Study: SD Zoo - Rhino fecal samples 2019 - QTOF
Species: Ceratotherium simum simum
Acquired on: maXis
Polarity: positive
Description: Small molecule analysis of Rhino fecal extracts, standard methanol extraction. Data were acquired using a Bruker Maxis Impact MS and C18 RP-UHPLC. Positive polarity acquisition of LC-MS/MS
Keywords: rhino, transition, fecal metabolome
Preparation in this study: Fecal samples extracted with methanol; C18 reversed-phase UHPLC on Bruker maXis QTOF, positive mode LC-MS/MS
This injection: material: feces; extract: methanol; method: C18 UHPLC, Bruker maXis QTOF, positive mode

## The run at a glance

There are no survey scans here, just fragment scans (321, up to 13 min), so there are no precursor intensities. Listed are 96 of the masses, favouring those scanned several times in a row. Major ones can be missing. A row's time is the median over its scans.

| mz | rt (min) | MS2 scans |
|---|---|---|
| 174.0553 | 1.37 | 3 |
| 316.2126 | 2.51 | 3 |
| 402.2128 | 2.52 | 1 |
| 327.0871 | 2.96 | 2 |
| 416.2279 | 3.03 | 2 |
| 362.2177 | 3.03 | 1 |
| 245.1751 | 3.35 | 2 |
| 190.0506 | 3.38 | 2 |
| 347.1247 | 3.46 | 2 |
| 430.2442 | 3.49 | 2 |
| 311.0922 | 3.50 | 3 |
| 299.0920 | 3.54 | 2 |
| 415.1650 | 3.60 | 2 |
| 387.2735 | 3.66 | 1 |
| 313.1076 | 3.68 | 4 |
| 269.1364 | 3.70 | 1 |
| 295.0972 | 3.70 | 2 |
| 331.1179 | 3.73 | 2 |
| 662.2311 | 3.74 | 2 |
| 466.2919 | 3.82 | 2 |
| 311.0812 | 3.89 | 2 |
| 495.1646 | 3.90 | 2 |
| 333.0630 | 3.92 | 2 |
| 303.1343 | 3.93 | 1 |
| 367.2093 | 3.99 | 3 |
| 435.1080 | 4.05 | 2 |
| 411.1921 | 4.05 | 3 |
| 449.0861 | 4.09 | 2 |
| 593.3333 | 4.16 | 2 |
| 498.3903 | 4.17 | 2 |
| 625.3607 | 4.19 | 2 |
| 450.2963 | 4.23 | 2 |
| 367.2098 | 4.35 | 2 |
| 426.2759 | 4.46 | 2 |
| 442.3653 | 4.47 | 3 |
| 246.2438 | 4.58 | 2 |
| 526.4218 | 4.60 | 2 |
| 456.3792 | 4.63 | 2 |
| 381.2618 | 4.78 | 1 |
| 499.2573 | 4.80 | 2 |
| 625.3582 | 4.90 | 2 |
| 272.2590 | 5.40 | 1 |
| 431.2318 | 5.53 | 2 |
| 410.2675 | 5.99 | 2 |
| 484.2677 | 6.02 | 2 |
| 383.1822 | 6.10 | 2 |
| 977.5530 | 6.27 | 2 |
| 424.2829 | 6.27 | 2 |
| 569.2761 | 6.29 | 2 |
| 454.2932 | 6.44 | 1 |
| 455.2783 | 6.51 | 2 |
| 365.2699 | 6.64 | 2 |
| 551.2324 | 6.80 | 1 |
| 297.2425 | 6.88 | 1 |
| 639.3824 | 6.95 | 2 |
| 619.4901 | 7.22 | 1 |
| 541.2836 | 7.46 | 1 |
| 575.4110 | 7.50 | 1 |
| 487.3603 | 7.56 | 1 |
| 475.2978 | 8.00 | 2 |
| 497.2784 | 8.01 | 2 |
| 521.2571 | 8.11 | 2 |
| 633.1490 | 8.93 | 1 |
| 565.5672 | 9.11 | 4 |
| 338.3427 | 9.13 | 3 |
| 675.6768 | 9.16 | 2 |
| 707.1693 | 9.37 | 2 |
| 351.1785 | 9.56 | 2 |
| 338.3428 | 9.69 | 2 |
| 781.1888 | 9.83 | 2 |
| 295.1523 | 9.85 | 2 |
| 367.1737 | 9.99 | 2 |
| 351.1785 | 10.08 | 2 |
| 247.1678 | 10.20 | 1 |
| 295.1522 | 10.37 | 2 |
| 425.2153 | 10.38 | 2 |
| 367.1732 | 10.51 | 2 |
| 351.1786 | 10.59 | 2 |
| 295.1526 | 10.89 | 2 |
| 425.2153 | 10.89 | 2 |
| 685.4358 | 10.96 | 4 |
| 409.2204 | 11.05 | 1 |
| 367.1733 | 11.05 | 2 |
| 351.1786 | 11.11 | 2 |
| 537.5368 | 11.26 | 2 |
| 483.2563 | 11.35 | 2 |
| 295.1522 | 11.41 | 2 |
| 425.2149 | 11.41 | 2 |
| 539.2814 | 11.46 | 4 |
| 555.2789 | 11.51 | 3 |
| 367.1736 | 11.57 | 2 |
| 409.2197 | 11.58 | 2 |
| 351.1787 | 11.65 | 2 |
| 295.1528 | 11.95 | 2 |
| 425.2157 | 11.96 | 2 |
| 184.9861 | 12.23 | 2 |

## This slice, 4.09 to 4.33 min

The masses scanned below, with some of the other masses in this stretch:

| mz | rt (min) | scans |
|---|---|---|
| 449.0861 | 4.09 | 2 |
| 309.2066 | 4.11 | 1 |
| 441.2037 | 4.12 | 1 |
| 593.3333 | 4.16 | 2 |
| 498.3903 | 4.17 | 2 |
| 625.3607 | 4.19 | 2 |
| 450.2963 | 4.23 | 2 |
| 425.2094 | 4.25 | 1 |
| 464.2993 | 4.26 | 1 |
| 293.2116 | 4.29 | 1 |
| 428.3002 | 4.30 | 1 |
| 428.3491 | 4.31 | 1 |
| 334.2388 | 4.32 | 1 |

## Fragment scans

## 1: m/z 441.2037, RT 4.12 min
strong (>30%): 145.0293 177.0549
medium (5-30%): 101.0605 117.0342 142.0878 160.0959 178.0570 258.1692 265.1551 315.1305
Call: Likely Diferuloyl putrescine, COc1cc(C=CC(=O)NCCCCNC(=O)C=Cc2ccc(O)c(OC)c2)ccc1O (C24H28N2O6, [M+H]+). Likely class: Cinnamic acids and derivatives.
Possible structures for C24H28N2O6 [M+H]+ (probability): 78% Diferuloyl putrescine, COc1cc(C=CC(=O)NCCCCNC(=O)C=Cc2ccc(O)c(OC)c2)ccc1O; 22% not listed
Assigned peaks: 101.0605: C5H9O2+; 117.0342: C8H5O+; 145.0293: C9H5O2+; 160.0959: C7H14NO3+; 177.0549: C10H9O3+ feruloyl acylium; 265.1551: C14H21N2O3+ from *NCCCCNC(=O)C=Cc1ccc(O)c(OC)c1

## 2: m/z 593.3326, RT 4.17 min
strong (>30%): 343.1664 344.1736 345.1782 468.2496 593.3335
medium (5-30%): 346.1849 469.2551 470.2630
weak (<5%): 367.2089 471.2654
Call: Likely formula C33H44N4O6 ([M+H]+, ion C33H45N4O6+).
Possible structures for C33H44N4O6 [M+H]+ (probability): 12% CCC1=C(C)C(=O)NC1CC1=NC(=Cc2[nH]c(CC3NC(=O)C(CC)C3C)c(C)c2CCC(=O)O)C(CCC(=O)O)=C1C (in silico); 4% CCC=C(C)C(Cc1[nH]c(C=C2N=C(CC3NC(=O)C(C)=C3CC)C(C)=C2CCC(=O)O)c(CCC(=O)O)c1C)NC=O; 84% not listed
Assigned peaks: 343.1664: C19H23N2O4+; 468.2496: C26H34N3O5+ loss of C7H11NO; 469.2551: C28H37O6+ loss of C5H8N4; 470.2630: C26H36N3O5+ loss of C7H9NO; 593.3335: precursor

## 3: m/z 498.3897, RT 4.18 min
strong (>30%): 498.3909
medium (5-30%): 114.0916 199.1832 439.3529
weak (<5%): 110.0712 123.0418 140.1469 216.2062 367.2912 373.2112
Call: Formula: undetermined. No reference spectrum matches.

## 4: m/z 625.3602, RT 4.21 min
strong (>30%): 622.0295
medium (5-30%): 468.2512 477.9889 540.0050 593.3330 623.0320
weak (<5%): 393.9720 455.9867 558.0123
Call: Composition C34H49N4O7+; not identified further. A better scan would help confirm this. Much of the strong signal is not assigned to this ion.

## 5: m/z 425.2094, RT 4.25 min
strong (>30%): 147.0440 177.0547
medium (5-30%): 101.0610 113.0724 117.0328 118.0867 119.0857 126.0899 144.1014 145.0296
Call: Likely formula C24H28N2O5 ([M+H]+, ion C24H29N2O5+). A better scan would help confirm this.
Possible structures for C24H28N2O5 [M+H]+ (probability): 18% COc1cc(C=CC(=O)NCCCCCNC(=O)C=Cc2ccc(O)cc2)ccc1O (in silico); 82% not listed
Assigned peaks: 101.0610: C5H9O2+; 117.0328: C8H5O+; 118.0867: C5H12NO2+; 119.0857: C9H11+; 144.1014: C7H14NO2+; 145.0296: C9H5O2+; 147.0440: C9H7O2+; 177.0547: C10H9O3+

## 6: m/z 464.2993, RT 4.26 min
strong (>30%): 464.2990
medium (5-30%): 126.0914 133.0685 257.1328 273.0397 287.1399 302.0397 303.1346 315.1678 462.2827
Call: Best ion formula, uncertain: C26H42NO6+. A better scan would help confirm this.

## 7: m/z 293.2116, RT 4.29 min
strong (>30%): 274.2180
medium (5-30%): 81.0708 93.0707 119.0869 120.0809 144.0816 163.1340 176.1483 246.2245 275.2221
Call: Fragments with one fitting formula: 119.0869 C9H11+, 93.0707 C7H9+, 81.0708 C6H9+. Formula: undetermined. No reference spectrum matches.

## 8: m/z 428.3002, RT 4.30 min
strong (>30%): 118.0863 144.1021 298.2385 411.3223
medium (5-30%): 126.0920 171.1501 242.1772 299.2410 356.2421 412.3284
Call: Best ion formula, uncertain: C23H42NO6+.
Assigned peaks: 118.0863: C5H12NO2+; 126.0920: C7H12NO+; 144.1021: C7H14NO2+; 242.1772: C13H24NO3+ loss of C10H18O3; 298.2385: C17H32NO3+ loss of C6H10O3; 356.2421: C19H34NO5+ loss of C4H8O

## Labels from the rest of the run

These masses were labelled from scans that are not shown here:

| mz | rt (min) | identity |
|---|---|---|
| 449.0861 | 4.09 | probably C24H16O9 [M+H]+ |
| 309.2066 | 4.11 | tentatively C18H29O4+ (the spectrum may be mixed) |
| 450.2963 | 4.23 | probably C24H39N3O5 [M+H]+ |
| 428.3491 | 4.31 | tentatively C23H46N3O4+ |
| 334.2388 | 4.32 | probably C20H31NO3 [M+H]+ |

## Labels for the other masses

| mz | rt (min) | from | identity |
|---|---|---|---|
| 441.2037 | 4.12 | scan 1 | likely Diferuloyl putrescine, C24H28N2O6 [M+H]+ |
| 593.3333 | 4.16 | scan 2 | probably C33H44N4O6 [M+H]+ |
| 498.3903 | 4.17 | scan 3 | unassigned |
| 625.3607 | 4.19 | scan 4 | probably C34H49N4O7+ (the spectrum may be mixed) |
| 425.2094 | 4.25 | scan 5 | probably C24H28N2O5 [M+H]+ |
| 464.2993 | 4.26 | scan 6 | tentatively C26H42NO6+ |
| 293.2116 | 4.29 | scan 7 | unassigned |
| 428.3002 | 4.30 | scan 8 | tentatively C23H42NO6+ |